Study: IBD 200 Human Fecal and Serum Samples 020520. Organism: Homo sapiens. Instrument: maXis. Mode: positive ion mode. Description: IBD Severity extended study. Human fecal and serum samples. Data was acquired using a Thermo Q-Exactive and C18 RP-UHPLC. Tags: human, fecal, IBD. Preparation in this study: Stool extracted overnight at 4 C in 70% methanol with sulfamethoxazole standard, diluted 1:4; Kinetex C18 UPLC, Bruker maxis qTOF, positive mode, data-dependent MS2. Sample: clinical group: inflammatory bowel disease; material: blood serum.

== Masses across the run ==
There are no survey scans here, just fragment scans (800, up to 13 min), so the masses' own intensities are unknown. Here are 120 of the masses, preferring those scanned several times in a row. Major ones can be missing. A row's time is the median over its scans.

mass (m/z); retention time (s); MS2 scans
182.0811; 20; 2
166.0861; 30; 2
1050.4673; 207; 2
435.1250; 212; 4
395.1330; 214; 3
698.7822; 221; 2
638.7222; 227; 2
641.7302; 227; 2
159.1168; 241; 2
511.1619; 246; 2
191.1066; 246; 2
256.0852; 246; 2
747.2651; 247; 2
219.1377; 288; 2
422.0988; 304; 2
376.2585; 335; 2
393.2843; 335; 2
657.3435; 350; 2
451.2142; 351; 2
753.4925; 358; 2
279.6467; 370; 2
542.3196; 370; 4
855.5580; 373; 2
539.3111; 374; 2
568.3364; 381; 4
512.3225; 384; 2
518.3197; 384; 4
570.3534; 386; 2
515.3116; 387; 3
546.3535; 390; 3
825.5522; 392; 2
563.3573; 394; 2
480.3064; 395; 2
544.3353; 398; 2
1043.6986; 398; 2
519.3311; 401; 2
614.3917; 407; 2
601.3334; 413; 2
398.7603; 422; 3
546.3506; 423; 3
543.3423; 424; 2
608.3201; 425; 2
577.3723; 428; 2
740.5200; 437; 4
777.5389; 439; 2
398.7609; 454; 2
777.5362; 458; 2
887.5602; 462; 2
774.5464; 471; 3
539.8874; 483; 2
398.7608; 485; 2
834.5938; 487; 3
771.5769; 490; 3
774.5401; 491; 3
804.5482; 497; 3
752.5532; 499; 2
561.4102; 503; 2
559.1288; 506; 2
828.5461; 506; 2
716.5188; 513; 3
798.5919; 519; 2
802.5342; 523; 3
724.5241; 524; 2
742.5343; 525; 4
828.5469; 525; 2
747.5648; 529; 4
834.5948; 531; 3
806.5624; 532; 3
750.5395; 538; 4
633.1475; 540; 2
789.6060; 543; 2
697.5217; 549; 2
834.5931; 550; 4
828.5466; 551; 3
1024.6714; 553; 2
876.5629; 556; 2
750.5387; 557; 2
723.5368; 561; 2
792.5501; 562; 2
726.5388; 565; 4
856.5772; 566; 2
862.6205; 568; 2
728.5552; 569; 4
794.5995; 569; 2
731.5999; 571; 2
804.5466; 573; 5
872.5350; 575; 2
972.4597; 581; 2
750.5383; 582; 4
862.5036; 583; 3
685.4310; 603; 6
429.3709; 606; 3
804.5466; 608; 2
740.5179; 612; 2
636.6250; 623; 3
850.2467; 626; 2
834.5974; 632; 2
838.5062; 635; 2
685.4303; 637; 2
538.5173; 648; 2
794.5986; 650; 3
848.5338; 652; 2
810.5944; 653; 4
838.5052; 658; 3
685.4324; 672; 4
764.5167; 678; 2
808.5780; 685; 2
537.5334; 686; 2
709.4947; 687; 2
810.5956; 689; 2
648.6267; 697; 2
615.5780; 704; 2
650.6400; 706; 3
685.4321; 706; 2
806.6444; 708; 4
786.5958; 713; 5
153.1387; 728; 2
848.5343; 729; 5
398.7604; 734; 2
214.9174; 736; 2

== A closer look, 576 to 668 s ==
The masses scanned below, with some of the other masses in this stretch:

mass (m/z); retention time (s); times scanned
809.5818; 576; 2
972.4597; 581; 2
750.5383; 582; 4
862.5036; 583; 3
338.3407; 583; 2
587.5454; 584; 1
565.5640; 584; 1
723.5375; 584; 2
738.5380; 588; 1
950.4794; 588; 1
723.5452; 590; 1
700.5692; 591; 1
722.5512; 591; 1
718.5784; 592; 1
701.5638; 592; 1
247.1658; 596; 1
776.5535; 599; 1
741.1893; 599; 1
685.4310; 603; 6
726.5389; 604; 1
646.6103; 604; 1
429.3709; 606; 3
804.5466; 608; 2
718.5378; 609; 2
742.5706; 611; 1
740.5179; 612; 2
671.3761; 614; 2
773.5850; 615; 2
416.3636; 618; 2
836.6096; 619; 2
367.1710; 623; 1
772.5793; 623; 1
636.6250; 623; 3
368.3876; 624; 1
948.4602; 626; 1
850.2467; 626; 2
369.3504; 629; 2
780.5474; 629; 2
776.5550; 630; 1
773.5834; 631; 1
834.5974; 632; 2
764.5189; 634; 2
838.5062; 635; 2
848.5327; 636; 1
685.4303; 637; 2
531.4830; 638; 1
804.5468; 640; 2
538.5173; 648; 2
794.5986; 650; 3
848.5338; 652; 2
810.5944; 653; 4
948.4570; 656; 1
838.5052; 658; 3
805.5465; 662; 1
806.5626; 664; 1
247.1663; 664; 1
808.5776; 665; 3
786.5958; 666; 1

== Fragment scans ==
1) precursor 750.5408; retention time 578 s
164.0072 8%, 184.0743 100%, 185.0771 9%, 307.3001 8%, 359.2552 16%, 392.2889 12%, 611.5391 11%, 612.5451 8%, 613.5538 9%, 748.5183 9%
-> Ion formula probably C43H77NO7P+. This scan alone may not settle the call.
Assigned peaks: 307.3001 C21H39O+

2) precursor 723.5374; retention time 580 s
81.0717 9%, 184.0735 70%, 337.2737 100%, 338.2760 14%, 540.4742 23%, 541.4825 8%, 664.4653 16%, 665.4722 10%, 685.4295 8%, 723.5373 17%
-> Tentatively the lipid SM 34:2;O2 (C39H77N2O6P, [M+Na]+).
Assigned peaks: 337.2737 C19H38NaO3+

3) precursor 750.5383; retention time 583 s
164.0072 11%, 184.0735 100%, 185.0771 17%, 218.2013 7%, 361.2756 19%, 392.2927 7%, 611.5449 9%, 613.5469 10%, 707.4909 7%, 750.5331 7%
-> C43H77NO7P+; most likely C43H76NO7P as [M+H]+. No structure assigned.
Assigned peaks: 361.2756 C23H37O3+; 392.2927 C20H43NO4P+; 611.5449 C41H71O3+

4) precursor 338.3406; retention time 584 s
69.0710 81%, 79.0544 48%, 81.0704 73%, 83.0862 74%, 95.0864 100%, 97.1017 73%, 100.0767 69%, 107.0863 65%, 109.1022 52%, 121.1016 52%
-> C22H43NO, [M+H]+: FA 22:1 amide or an isomer (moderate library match).
Assigned peaks: 69.0710 C5H9+; 81.0704 C6H9+; 83.0862 C6H11+; 95.0864 C7H11+; 97.1017 C7H13+; 100.0767 C5H10NO+; 107.0863 C8H11+; 109.1022 C8H13+; 121.1016 C9H13+

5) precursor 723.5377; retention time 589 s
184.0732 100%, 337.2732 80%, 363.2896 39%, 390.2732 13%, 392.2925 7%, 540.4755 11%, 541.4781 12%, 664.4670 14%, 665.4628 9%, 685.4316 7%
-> Ion formula probably C39H77N2NaO6P+. This scan alone may not settle the call.
Assigned peaks: 540.4755 C34H63NNaO2+

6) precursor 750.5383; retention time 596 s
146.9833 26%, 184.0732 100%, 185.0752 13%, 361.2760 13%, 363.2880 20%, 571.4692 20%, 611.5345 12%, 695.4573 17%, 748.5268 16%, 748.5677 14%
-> Ion formula C43H77NO7P+; adduct and structure open.
Assigned peaks: 361.2760 C23H37O3+

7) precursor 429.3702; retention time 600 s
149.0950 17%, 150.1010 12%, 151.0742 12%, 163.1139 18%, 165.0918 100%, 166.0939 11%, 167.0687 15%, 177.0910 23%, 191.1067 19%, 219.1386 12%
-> Ion formula C29H49O2+; adduct and structure open. This scan alone may not settle the call.
Assigned peaks: 165.0918 C10H13O2+; 177.0910 C11H13O2+; 191.1067 C12H15O2+; 219.1386 C14H19O2+

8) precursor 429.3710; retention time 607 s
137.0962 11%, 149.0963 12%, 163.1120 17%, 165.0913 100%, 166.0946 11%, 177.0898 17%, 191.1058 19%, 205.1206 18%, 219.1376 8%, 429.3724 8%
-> C29H49O2+; most likely C29H48O2 as [M+H]+. No structure assigned. Class: Prenol lipids.
Assigned peaks: 137.0962 C9H13O+; 149.0963 C10H13O+; 163.1120 C11H15O+; 165.0913 C10H13O2+; 429.3724 C29H49O2+ (precursor)

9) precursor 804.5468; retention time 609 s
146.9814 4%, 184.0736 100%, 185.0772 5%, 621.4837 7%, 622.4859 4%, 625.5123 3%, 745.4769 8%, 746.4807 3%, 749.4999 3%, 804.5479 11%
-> [M+H]+ of PC 38:7, C46H78NO8P.

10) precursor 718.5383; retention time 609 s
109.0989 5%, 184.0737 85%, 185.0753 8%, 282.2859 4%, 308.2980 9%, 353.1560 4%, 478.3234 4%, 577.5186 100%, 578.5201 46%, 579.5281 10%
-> Ion formula C39H77NO8P+; adduct and structure open.
Assigned peaks: 308.2980 C20H38NO+

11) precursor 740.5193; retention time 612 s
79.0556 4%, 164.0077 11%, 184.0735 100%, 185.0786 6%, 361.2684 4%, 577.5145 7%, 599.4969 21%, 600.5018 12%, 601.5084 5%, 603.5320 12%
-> Ion formula C41H75NO8P+; adduct and structure open. This scan alone may not settle the call.
Assigned peaks: 79.0556 C6H7+; 600.5018 C38H66NO4+

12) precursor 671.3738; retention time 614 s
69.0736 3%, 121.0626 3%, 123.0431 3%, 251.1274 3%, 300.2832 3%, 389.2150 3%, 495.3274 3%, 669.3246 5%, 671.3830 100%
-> Ion formula probably C36H56NaO10+.
Assigned peaks: 121.0626 C6H10NaO+; 123.0431 C5H8NaO2+; 251.1274 C12H20NaO4+; 300.2832 C22H36+•; 389.2150 C17H34NaO8+; 671.3830 C36H56NaO10+ (precursor)

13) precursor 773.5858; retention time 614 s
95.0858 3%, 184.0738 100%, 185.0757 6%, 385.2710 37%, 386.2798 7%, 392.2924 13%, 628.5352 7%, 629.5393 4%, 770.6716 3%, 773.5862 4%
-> Ion formula probably C43H83NO8P+.

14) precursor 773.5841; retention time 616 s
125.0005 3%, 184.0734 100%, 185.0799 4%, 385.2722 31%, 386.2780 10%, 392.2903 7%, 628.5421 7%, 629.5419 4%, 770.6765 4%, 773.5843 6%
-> Ion formula probably C43H83NO8P+.

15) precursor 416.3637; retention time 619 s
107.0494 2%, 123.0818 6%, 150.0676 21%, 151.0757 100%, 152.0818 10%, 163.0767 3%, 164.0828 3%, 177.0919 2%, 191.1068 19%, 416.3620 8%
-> By mass alone: 123.0818 C8H11O+. Tentative formulas, best first: C24H51NO2P+, score 0.11.

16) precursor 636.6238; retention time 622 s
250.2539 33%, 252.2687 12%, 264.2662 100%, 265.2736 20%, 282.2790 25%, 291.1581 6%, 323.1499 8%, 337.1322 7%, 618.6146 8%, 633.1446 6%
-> Ion formula probably C41H82NO3+. This scan alone may not settle the call.

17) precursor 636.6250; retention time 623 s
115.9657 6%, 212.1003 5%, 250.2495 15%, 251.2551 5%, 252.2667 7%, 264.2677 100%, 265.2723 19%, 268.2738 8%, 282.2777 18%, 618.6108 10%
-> Ion formula probably C41H82NO3+. This scan alone may not settle the call.

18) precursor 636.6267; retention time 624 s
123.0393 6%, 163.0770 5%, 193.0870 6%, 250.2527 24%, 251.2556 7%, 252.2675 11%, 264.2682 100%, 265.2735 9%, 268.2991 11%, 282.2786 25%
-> ceramide; Cer 18:1;O2/23:0; C41H81NO3; [M+H]+.

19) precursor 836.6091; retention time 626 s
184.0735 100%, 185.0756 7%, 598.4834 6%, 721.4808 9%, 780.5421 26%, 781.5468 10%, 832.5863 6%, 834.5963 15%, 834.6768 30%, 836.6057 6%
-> Ion formula probably C48H85NO8P+. The selected precursor is its M+2 isotope peak.

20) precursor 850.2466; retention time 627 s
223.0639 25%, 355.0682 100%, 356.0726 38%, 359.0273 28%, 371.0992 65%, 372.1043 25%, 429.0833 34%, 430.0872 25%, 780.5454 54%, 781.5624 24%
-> Likely siloxane background ion. This scan alone may not settle the call.

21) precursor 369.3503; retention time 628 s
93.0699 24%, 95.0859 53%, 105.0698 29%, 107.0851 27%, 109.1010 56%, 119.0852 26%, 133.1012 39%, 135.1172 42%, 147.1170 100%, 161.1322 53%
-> Ion formula C27H45+; adduct and structure open.
Assigned peaks: 93.0699 C7H9+; 95.0859 C7H11+; 105.0698 C8H9+; 107.0851 C8H11+; 109.1010 C8H13+; 119.0852 C9H11+; 133.1012 C10H13+; 135.1172 C10H15+; 147.1170 C11H15+

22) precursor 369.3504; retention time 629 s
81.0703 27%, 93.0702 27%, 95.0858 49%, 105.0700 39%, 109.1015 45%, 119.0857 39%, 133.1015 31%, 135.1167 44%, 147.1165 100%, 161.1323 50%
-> Ion formula C27H45+; adduct and structure open.
Assigned peaks: 81.0703 C6H9+; 93.0702 C7H9+; 95.0858 C7H11+; 105.0700 C8H9+; 109.1015 C8H13+; 119.0857 C9H11+; 133.1015 C10H13+; 135.1167 C10H15+

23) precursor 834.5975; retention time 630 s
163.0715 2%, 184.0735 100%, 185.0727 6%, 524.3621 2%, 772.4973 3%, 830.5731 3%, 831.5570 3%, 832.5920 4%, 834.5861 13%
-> phosphatidylcholine; PC 40:6; C48H84NO8P; [M+H]+.

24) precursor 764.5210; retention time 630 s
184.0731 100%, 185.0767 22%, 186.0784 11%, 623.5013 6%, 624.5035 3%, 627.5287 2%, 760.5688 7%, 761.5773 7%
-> Ion formula C43H75NO8P+; adduct and structure open. Class: Glycerophospholipids.

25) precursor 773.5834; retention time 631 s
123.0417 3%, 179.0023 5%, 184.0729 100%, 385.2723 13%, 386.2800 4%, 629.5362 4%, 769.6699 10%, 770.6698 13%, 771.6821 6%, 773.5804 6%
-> Ion formula probably C43H83NO8P+. The selected precursor is its M+1 isotope peak.

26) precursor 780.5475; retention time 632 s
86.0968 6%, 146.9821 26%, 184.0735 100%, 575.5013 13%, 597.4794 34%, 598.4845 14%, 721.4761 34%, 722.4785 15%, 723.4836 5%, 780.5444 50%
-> Ion formula C42H80NNaO8P+; adduct and structure open.
Assigned peaks: 86.0968 C5H12N+; 146.9821 C2H5NaO4P+; 575.5013 C35H68NaO4+

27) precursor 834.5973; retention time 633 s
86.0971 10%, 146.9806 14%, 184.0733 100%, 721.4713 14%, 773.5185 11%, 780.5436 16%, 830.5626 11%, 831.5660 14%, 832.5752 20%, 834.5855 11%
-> [M+H]+ of PC 40:6, C48H84NO8P.
Assigned peaks: 86.0971 C5H12N+; 721.4713 C40H68NO8P+•

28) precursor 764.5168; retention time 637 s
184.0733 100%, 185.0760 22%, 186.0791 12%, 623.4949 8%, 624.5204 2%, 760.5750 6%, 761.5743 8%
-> Ion formula C43H75NO8P+; adduct and structure open.

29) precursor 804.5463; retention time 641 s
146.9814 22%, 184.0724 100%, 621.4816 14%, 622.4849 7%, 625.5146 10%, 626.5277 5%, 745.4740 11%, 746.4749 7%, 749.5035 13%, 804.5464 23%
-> Ion formula C44H80NNaO8P+; adduct and structure open.
Assigned peaks: 746.4749 C40H70NNaO8P+ (loss of C4H10); 749.5035 C40H73NNaO8P+•; 804.5464 C44H80NNaO8P+ (precursor)

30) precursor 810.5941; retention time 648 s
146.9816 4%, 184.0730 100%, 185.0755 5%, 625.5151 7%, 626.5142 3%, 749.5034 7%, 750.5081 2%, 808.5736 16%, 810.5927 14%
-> Ion formula probably C46H85NO8P+. This scan alone may not settle the call.

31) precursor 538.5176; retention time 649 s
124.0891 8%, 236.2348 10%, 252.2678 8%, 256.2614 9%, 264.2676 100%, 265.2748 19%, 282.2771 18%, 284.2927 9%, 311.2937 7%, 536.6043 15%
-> Ion formula C34H68NO3+; adduct and structure open.

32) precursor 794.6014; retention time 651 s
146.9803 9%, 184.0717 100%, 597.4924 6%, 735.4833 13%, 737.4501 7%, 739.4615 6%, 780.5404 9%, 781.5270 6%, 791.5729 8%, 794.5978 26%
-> Ion formula probably C46H85NO7P+.

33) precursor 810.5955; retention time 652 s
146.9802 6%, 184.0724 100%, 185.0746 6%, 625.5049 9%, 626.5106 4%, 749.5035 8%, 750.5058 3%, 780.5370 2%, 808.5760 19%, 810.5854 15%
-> Ion formula probably C46H85NO8P+. This scan alone may not settle the call.

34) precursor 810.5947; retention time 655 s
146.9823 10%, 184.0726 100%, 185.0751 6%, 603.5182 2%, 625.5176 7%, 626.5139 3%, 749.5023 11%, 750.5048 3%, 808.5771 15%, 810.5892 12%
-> Ion formula C46H85NO8P+; adduct and structure open. This scan alone may not settle the call.

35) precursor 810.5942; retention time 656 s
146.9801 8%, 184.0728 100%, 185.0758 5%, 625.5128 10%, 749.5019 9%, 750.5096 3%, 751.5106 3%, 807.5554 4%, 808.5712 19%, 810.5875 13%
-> Ion formula C46H85NO8P+; adduct and structure open. This scan alone may not settle the call.

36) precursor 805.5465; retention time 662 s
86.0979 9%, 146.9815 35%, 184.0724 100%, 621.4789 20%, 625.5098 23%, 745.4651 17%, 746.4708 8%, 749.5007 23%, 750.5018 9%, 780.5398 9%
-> Ion formula probably C45H78N2O8P+.

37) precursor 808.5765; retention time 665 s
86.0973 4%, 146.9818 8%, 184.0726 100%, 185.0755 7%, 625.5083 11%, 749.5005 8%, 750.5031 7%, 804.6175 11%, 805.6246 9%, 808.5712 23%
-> Ion formula probably C46H81NO8P+. The selected precursor is its M+2 isotope peak.

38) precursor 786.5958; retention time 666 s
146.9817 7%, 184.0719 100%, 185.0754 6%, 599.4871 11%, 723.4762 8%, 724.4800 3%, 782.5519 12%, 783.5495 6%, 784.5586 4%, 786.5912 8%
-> Ion formula C44H85NO8P+; adduct and structure open.

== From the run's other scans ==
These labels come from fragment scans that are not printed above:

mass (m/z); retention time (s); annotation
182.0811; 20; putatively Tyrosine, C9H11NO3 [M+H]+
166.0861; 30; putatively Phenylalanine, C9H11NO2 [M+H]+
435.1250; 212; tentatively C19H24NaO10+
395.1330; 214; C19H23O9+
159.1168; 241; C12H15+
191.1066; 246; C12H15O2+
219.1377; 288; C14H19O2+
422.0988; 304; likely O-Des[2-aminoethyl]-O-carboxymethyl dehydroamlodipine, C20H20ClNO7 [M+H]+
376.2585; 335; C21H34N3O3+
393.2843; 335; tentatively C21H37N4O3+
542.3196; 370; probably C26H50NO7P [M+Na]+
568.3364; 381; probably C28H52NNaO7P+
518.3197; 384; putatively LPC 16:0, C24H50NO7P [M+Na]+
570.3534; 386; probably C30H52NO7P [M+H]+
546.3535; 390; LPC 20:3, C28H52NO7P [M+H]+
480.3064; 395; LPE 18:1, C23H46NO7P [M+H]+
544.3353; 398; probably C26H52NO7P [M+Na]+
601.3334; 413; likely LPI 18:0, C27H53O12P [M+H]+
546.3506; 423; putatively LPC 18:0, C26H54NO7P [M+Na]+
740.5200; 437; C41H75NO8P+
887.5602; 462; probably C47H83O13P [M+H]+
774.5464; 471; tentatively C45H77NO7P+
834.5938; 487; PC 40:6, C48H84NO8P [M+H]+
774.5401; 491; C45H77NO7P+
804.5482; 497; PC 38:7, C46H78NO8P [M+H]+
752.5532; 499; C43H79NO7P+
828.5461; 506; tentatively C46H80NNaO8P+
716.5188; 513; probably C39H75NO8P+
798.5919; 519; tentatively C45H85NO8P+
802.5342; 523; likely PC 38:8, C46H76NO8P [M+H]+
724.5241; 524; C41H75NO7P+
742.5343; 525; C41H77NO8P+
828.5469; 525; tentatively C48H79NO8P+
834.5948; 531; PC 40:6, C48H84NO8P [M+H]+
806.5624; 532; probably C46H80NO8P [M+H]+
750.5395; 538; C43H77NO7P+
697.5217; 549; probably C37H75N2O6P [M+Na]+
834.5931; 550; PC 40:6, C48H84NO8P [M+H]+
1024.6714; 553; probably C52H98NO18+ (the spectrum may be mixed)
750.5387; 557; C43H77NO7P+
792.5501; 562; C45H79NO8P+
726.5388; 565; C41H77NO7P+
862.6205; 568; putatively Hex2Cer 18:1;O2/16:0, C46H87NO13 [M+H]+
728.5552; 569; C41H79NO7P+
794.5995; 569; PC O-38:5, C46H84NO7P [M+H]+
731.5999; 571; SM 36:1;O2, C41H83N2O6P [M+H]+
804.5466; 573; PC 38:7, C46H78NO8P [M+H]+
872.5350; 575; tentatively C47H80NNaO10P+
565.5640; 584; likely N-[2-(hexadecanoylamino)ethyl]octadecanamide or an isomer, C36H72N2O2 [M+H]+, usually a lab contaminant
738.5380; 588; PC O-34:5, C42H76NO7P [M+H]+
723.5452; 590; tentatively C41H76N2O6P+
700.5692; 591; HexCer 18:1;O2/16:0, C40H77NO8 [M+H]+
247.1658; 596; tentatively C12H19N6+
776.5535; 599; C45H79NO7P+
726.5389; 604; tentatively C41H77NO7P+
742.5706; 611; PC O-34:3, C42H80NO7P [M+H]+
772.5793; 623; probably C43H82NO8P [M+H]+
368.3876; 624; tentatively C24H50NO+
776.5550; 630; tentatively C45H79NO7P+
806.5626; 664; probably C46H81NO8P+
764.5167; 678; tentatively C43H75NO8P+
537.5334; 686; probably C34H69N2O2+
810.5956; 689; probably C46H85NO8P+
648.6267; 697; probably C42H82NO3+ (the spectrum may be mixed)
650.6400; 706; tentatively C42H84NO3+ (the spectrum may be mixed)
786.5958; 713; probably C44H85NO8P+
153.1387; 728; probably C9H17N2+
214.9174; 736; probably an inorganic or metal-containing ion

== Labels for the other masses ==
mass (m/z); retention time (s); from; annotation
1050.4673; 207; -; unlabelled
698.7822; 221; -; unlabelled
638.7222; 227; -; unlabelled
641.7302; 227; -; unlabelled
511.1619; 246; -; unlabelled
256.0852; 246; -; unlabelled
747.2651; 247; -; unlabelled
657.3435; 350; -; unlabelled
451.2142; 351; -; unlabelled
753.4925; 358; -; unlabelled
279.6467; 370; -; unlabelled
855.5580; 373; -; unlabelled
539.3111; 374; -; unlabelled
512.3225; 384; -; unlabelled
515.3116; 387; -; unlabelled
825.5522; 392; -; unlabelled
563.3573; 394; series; probably a PEG-type polymer or detergent, in a series 44.026 Da apart in neutral mass
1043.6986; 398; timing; probably [2M+H]+ of the molecule that gives 544.3353 (C26H52NO7P)
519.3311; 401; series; probably a PEG-type polymer or detergent, in a series 44.026 Da apart in neutral mass
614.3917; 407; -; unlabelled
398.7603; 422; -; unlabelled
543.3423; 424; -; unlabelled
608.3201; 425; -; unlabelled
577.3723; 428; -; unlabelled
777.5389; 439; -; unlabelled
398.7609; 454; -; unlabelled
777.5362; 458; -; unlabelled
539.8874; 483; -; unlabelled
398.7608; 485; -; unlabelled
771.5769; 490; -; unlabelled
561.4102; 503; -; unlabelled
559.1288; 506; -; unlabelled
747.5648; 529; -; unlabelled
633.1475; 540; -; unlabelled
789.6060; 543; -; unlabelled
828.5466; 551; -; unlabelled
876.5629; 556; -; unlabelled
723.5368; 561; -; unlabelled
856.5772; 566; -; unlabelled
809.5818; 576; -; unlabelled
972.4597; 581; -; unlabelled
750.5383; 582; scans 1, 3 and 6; probably C43H76NO7P [M+H]+
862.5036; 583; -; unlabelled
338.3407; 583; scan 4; tentatively FA 22:1 amide or an isomer, C22H43NO [M+H]+, usually a lab contaminant
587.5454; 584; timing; probably [M+Na]+ of the molecule that gives 565.5640 (likely N-[2-(hexadecanoylamino)ethyl]octadecanamide or an isomer), usually a lab contaminant
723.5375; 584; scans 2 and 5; tentatively SM 34:2;O2, C39H77N2O6P [M+Na]+
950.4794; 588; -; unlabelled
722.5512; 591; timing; probably [M+Na]+ of the molecule that gives 700.5692 (HexCer 18:1;O2/16:0)
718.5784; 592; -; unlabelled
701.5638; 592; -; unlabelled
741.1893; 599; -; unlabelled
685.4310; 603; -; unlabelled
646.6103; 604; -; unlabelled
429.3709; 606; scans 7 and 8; probably C29H48O2 [M+H]+
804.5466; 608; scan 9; PC 38:7, C46H78NO8P [M+H]+
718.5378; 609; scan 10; C39H77NO8P+
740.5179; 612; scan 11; probably C41H75NO8P+
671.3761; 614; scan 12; tentatively C36H56NaO10+
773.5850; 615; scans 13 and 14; perhaps an isotope peak of C43H83NO8P+
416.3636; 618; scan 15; unlabelled
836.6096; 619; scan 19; perhaps an isotope peak of C48H85NO8P+
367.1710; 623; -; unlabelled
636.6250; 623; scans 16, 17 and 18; Cer 18:1;O2/23:0, C41H81NO3 [M+H]+
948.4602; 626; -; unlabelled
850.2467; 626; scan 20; probably a siloxane background ion
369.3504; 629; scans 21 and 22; C27H45+
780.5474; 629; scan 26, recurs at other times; C42H80NNaO8P+ (perhaps background, or a peak's tail)
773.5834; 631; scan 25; perhaps an isotope peak of C43H83NO8P+
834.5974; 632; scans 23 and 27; PC 40:6, C48H84NO8P [M+H]+
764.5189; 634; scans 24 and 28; C43H75NO8P+
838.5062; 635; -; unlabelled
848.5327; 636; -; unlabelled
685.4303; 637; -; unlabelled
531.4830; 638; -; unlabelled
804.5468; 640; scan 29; C44H80NNaO8P+
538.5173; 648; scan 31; probably C34H68NO3+
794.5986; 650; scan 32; tentatively C46H85NO7P+
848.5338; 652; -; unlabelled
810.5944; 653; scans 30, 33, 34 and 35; tentatively C46H85NO8P+
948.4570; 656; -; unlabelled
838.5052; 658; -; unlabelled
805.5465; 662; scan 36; tentatively C45H78N2O8P+
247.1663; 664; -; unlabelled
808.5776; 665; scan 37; perhaps an isotope peak of C46H81NO8P+
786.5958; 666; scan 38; probably C44H85NO8P+
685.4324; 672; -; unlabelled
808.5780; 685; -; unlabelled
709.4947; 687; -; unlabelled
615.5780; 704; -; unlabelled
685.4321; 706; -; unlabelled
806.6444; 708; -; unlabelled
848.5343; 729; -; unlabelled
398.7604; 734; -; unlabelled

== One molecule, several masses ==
- At 398 s, 2 masses probably come from one molecule, C26H52NO7P: 544.3353 [M+Na]+ and 1043.6986 [2M+H]+.
- At 584 s, 2 masses probably come from one molecule, likely N-[2-(hexadecanoylamino)ethyl]octadecanamide or an isomer (C36H72N2O2), usually a lab contaminant: 565.5640 [M+H]+ and 587.5454 [M+Na]+.
- At 591 s, 2 masses probably come from one molecule, HexCer 18:1;O2/16:0 (C40H77NO8): 700.5692 [M+H]+ and 722.5512 [M+Na]+.